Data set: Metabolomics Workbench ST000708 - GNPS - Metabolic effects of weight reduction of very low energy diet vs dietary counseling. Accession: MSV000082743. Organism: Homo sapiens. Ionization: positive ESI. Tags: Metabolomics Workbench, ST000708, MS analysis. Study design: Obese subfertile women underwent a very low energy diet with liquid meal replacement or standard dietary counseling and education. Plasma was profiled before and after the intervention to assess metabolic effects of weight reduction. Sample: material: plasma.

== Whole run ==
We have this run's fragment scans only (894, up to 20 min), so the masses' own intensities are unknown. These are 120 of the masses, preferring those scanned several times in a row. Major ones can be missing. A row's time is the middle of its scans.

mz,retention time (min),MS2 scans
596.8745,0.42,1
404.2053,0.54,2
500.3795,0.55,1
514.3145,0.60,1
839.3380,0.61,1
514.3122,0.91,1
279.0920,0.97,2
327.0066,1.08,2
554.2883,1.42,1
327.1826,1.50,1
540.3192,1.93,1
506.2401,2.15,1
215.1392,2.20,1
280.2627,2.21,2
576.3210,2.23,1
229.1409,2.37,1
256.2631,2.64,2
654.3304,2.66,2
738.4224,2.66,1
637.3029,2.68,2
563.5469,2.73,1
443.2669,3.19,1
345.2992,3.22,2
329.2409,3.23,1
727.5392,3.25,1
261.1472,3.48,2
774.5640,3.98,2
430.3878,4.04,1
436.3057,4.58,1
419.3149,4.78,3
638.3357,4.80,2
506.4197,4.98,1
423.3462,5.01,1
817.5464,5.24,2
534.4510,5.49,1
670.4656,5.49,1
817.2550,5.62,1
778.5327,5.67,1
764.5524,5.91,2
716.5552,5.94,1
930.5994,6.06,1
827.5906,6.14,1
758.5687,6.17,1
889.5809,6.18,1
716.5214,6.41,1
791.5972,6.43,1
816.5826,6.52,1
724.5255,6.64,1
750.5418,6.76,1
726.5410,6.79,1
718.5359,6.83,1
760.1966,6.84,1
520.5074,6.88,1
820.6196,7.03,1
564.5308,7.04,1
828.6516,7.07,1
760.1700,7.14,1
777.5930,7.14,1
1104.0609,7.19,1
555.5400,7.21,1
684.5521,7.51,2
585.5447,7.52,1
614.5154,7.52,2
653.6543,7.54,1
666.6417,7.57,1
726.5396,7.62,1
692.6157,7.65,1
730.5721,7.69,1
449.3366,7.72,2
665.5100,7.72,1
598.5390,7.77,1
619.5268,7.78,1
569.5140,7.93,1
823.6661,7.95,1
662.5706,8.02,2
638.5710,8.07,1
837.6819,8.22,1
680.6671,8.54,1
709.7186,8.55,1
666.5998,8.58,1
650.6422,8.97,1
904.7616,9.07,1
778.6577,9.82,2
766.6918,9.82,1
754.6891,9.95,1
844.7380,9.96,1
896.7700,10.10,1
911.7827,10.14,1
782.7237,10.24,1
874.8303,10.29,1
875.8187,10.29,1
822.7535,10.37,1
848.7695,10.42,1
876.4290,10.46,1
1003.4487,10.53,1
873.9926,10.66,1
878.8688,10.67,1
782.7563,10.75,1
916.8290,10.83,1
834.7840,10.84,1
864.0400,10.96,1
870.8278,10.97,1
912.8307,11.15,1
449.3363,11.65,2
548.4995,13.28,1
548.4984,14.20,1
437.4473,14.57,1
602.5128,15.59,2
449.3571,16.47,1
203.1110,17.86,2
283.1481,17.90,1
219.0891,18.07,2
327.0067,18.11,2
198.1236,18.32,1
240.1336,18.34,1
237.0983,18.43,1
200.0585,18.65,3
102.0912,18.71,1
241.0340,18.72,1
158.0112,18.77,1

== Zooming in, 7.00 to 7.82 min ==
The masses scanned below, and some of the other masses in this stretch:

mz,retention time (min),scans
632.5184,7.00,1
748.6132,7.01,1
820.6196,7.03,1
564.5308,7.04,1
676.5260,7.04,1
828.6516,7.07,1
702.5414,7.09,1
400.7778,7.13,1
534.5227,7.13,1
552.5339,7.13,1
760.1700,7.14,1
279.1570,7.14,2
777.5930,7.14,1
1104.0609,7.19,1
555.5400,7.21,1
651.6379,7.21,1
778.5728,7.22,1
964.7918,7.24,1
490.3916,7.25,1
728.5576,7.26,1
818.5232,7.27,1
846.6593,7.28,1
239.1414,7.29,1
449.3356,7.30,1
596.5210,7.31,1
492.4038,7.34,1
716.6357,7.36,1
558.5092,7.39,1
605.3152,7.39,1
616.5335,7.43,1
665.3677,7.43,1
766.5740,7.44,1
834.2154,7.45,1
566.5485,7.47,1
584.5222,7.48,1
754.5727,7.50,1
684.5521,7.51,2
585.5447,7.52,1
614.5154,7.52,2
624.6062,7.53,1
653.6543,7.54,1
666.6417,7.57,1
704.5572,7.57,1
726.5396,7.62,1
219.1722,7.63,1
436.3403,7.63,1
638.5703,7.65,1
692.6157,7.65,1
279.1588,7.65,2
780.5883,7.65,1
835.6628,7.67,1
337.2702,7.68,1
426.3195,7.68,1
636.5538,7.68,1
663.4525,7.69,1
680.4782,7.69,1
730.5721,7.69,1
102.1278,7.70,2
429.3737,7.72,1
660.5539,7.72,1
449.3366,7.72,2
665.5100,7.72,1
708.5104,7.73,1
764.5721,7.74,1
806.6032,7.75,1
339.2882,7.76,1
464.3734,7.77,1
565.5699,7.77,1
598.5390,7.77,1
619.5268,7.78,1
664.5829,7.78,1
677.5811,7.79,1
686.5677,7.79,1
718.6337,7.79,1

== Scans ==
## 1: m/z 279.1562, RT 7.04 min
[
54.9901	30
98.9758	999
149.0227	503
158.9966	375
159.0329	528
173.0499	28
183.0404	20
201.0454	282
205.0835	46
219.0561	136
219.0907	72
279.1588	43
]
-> Probably not a sample metabolite as such: calcium adduct ion, CaC10H27N2O4+. (p = 0.73)

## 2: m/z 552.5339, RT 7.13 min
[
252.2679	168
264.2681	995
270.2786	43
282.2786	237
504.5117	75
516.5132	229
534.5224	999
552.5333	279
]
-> Fragments: 534.5224 C35H68NO2+, 516.5132 C35H66NO+, 282.2786 C18H36NO+, 264.2681 C18H34N+. [M+H]+ of Cer 18:1;O2/17:0, C35H69NO3 (rule-based lipid annotation).

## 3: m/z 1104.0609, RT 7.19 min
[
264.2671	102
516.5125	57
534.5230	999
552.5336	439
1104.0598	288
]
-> Comes out with scan 2, and together they fit one molecule, C35H69NO3, as [M+H]+ there and [2M+H]+ here. The ion is then C70H139N2O6+.

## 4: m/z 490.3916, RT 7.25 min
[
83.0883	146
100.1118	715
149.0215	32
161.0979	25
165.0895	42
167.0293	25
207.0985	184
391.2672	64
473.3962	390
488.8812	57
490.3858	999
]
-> Tentative composition C30H52NO4+. A better scan would help confirm this.

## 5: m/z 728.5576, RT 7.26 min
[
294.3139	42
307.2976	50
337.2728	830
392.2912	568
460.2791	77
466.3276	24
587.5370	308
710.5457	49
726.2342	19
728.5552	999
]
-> A weak lead: PE O-36:3, C41H78NO7P, [M+H]+. (p = 0.52)

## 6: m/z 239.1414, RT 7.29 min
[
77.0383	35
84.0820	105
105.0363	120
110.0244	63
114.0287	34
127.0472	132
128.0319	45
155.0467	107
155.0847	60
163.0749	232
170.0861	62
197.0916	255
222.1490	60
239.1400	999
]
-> Fragments with one fitting formula: 155.0847 C12H11+, 110.0244 C5H4NO2+, 77.0383 C6H5+.

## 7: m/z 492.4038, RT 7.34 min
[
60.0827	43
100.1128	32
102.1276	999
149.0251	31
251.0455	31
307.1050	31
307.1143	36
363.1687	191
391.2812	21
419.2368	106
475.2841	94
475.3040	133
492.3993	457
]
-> Tentative formulas, best first: C30H54NO4+, score 0.14. Fragments with one fitting formula: 102.1276 C6H16N+.

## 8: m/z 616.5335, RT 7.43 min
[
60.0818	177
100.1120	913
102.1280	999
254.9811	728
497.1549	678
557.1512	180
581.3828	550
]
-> Fragments with one fitting formula: 102.1280 C6H16N+, 100.1120 C6H14N+, 60.0818 C3H10N+.

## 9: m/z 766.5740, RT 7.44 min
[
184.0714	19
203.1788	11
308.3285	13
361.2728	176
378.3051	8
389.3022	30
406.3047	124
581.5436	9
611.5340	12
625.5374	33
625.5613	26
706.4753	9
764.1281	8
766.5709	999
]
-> Tentative composition C44H81NO7P+. A better scan would help confirm this. (p = 0.85)

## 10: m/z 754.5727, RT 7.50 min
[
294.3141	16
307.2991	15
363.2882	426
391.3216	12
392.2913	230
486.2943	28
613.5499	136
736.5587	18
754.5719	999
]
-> A weak lead: PE O-38:4, C43H80NO7P, [M+H]+. (p = 0.60)

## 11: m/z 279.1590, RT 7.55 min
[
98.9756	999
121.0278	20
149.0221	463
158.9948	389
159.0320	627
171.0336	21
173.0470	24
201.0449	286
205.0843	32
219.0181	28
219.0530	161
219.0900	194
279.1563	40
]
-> Probably not a sample metabolite as such: calcium adduct ion, CaC10H27N2O4+. (p = 0.73)

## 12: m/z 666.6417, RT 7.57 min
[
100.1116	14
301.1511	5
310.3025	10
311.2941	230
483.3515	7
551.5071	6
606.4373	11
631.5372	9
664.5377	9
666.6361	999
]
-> Tentative formulas, best first: C42H84NO4+, score 0.20. Fragments with one fitting formula: 100.1116 C6H14N+.

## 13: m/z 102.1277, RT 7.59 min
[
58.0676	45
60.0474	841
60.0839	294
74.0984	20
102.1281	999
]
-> Tentative composition C6H16N+.

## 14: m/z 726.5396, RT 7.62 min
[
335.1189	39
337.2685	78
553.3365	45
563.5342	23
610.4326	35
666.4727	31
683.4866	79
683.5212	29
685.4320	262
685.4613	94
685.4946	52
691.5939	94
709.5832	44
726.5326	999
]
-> Ion formula C39H78NNaO7P+; adduct and structure open. This ion alone may not settle the call.

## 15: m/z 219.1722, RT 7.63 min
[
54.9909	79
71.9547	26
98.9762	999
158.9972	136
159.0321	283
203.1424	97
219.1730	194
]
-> Tentative composition C15H23O+. A better scan would help confirm this. Much of the strong signal is not assigned to this ion.

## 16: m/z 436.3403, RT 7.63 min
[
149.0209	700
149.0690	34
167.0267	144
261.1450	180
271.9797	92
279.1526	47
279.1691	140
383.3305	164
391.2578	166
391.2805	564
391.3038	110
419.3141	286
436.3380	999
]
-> Tentative composition C26H46NO4+. A better scan would help confirm this.

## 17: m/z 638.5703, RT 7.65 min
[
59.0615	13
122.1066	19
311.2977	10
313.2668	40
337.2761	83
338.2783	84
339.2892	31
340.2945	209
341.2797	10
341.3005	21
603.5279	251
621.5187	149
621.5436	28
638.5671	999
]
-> Ion formula C39H76NO5+; adduct and structure open.

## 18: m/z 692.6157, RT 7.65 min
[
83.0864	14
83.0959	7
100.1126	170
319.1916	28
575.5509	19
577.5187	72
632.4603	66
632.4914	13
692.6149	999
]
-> Tentative composition C43H82NO5+. A better scan would help confirm this. (p = 0.71)

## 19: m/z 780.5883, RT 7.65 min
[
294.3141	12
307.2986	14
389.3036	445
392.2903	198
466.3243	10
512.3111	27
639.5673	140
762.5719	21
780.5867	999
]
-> A weak lead: PE O-40:5, C45H82NO7P, [M+H]+. (p = 0.52)

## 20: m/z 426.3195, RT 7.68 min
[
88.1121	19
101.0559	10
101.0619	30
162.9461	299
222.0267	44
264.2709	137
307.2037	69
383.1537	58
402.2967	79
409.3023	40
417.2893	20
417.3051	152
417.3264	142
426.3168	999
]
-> Tentative composition C24H44NO5+. A better scan would help confirm this.

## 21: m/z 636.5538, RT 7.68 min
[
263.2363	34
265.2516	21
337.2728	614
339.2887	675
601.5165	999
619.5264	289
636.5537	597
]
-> Fragments are those of a diacylglycerol. Mass fits DG 18:1_18:2, C39H70O5, as [M+NH4]+. Chain lengths come from the fragments; sn-positions and double-bond positions are open.

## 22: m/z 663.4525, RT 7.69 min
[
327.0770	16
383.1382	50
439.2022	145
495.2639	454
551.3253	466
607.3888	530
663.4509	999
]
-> Neutral formula C42H63O4P ([M+H]+); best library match Tris(2,4-di-tert-butylphenyl)phosphate, SMILES CC(C)(C)c1ccc(OP(=O)(Oc2ccc(C(C)(C)C)cc2C(C)(C)C)Oc2ccc(C(C)(C)C)cc2C(C)(C)C)c(C(C)(C)C)c1.

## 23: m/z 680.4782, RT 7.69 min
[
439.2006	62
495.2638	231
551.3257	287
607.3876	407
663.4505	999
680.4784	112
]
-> Appears at about the same time as scan 22, and together they fit one molecule, C42H63O4P, as [M+H]+ there and [M+NH4]+ here. Assigned product ions: 663.4505 C42H64O4P+, 607.3876 C38H56O4P+. Likely Tris(2,4-di-tert-butylphenyl)phosphate, CC(C)(C)c1ccc(OP(=O)(Oc2ccc(C(C)(C)C)cc2C(C)(C)C)Oc2ccc(C(C)(C)C)cc2C(C)(C)C)c(C(C)(C)C)c1 (C42H63O4P, [M+NH4]+). (p = 0.73). Class: Organic phosphoric acids and derivatives.
Candidates for C42H63O4P [M+NH4]+, with the chance of each:
  Tris(2,4-di-tert-butylphenyl)phosphate, CC(C)(C)c1ccc(OP(=O)(Oc2ccc(C(C)(C)C)cc2C(C)(C)C)Oc2ccc(C(C)(C)C)cc2C(C)(C)C)c(C(C)(C)C)c1: 0.73
  tris(3,5-ditert-butylphenyl) phosphate, CC(C)(C)c1cc(OP(=O)(Oc2cc(C(C)(C)C)cc(C(C)(C)C)c2)Oc2cc(C(C)(C)C)cc(C(C)(C)C)c2)cc(C(C)(C)C)c1: 0.04
  something else: 0.23

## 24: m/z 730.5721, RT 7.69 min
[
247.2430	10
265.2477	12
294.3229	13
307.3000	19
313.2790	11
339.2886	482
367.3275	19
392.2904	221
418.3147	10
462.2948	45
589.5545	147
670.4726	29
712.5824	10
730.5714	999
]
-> Fragment formulas: 589.5545 C39H73O3+, 462.2948 C23H45NO6P+, 392.2904 C20H43NO4P+, 339.2886 C21H39O3+. A weak lead: PE O-36:2, C41H80NO7P, [M+H]+. (p = 0.54)

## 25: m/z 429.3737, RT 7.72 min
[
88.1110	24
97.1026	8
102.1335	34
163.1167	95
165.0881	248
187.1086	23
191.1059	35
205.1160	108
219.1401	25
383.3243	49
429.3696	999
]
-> Ion formula C29H49O2+; adduct and structure open. A better scan would help confirm this.

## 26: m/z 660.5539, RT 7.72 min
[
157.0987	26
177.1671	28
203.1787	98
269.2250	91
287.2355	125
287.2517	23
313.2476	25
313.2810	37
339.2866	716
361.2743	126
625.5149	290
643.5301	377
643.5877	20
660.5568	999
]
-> Ion formula C39H75NNaO5+; adduct and structure open. This ion alone may not settle the call. (p = 0.98)

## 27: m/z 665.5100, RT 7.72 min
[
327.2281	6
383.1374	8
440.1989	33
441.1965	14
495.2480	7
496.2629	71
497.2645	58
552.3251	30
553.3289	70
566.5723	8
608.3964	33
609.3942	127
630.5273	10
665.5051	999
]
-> Ion formula C41H70NaO5+; adduct and structure open. This ion alone may not settle the call.

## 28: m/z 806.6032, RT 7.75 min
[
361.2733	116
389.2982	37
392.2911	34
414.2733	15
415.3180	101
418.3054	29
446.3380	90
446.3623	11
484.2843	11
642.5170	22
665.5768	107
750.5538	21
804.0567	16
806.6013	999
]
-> Fragment formulas: 446.3380 C24H49NO4P+, 415.3180 C27H43O3+, 361.2733 C23H37O3+. Likely the lipid PE O-42:6 (C47H84NO7P, [M+H]+). (p = 0.76)

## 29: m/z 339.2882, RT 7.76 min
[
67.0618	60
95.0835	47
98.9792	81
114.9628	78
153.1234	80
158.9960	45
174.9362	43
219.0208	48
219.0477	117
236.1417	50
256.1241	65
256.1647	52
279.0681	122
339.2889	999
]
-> Tentative composition C21H39O3+. May be an in-source fragment.

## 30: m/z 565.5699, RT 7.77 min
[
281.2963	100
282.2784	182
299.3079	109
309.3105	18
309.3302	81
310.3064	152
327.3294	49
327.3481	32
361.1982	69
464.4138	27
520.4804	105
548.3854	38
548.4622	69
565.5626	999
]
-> Tentative composition C36H73N2O2+. A better scan would help confirm this.

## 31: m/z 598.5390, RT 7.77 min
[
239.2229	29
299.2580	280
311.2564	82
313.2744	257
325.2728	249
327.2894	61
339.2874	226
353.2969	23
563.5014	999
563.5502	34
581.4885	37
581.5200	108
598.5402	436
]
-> diacylglycerol; DG 33:1; C36H68O5; [M+NH4]+. Sum composition; the individual chains are not resolved.

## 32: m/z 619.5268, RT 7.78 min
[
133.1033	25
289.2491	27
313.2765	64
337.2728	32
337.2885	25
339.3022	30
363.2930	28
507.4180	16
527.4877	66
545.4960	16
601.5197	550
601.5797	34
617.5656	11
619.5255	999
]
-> Tentative composition C39H71O5+. This ion alone may not settle the call. (p = 0.71)

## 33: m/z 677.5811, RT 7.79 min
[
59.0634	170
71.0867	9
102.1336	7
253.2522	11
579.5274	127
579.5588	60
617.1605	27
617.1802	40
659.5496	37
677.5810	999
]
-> Tentative composition C41H77N2O5+. This ion alone may not settle the call.

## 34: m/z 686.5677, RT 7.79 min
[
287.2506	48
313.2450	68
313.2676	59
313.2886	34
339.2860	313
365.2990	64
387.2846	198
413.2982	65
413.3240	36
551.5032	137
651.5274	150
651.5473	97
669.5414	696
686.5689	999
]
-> Fragments are those of a diacylglycerol. Mass fits DG 18:1_22:5, C43H72O5, as [M+NH4]+. Double-bond positions are not determined.

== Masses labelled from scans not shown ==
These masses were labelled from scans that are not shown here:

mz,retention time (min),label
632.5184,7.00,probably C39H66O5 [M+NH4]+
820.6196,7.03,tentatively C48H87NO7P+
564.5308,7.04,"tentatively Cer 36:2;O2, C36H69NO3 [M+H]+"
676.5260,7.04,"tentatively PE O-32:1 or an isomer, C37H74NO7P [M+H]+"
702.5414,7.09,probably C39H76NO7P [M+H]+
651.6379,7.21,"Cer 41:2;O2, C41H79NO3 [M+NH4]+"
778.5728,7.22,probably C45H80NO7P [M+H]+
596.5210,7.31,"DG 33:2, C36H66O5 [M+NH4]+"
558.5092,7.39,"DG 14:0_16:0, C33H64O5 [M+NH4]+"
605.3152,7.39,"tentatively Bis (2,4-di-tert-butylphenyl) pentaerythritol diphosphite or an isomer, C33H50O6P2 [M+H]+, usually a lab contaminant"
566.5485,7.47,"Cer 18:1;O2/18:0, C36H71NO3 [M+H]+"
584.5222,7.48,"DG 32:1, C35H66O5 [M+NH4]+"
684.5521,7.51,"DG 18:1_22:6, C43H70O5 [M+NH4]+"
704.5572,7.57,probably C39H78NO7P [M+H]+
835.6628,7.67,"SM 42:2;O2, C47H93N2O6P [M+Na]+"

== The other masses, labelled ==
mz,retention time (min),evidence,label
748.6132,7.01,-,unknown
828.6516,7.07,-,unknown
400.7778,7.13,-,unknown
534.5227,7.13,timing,probably [M+H-H2O]+ of the molecule that gives 552.5339 (Cer 18:1;O2/17:0)
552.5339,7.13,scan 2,"Cer 18:1;O2/17:0, C35H69NO3 [M+H]+"
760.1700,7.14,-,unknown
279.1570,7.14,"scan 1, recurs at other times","probably a calcium adduct ion (perhaps background, or a peak's tail)"
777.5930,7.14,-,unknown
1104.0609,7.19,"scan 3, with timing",probably [2M+H]+ of the molecule that gives 552.5339 (Cer 18:1;O2/17:0)
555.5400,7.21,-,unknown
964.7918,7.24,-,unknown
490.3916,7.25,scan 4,tentatively C30H52NO4+
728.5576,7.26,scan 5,"tentatively PE O-36:3, C41H78NO7P [M+H]+"
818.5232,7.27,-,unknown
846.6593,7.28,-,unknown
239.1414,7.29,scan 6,unknown
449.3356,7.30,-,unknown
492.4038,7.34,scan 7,unknown
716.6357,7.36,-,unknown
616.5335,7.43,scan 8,unknown
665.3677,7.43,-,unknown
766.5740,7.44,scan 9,tentatively C44H81NO7P+
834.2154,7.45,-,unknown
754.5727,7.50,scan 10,"tentatively PE O-38:4, C43H80NO7P [M+H]+"
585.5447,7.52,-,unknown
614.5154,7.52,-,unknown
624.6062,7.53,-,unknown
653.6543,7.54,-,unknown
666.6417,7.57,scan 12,unknown
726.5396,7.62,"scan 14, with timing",probably [M+Na]+ of the molecule that gives 704.5572 (C39H78NO7P)
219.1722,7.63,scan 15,tentatively C15H23O+ (the spectrum may be mixed)
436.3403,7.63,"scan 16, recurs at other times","tentatively C26H46NO4+ (perhaps background, or a peak's tail)"
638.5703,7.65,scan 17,probably C39H76NO5+
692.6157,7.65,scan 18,tentatively C43H82NO5+
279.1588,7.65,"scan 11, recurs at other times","probably a calcium adduct ion (perhaps background, or a peak's tail)"
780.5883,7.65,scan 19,"tentatively PE O-40:5, C45H82NO7P [M+H]+"
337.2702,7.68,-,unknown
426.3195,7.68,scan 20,tentatively C24H44NO5+
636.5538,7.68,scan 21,"DG 18:1_18:2, C39H70O5 [M+NH4]+"
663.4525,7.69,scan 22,"putatively Tris(2,4-di-tert-butylphenyl)phosphate, C42H63O4P [M+H]+, usually a lab contaminant"
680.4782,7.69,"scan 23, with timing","probably [M+NH4]+ of the molecule that gives 663.4525 (putatively Tris(2,4-di-tert-butylphenyl)phosphate), usually a lab contaminant"
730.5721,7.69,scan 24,"tentatively PE O-36:2, C41H80NO7P [M+H]+"
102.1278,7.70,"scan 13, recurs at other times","tentatively C6H16N+ (perhaps background, or a peak's tail)"
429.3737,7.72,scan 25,probably C29H49O2+
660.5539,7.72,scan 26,probably C39H75NNaO5+
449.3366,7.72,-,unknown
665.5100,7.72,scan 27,probably C41H70NaO5+
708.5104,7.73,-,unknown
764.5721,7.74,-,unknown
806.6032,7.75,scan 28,"likely PE O-42:6, C47H84NO7P [M+H]+"
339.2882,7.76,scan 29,tentatively C21H39O3+
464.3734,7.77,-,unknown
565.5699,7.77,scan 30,tentatively C36H73N2O2+
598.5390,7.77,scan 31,"DG 33:1, C36H68O5 [M+NH4]+"
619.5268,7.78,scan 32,tentatively C39H71O5+
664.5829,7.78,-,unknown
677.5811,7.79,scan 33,tentatively C41H77N2O5+
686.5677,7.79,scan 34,"DG 18:1_22:5, C43H72O5 [M+NH4]+"
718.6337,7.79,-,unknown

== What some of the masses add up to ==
- At 7.13 min, 3 masses probably come from one molecule, Cer 18:1;O2/17:0 (C35H69NO3): 552.5339 [M+H]+, 534.5227 [M+H-H2O]+ and 1104.0609 [2M+H]+.
- At 7.57 min, 2 masses probably come from one molecule, C39H78NO7P: 704.5572 [M+H]+ and 726.5396 [M+Na]+.
- At 7.69 min, 2 masses probably come from one molecule, putatively Tris(2,4-di-tert-butylphenyl)phosphate (C42H63O4P), usually a lab contaminant: 663.4525 [M+H]+ and 680.4782 [M+NH4]+.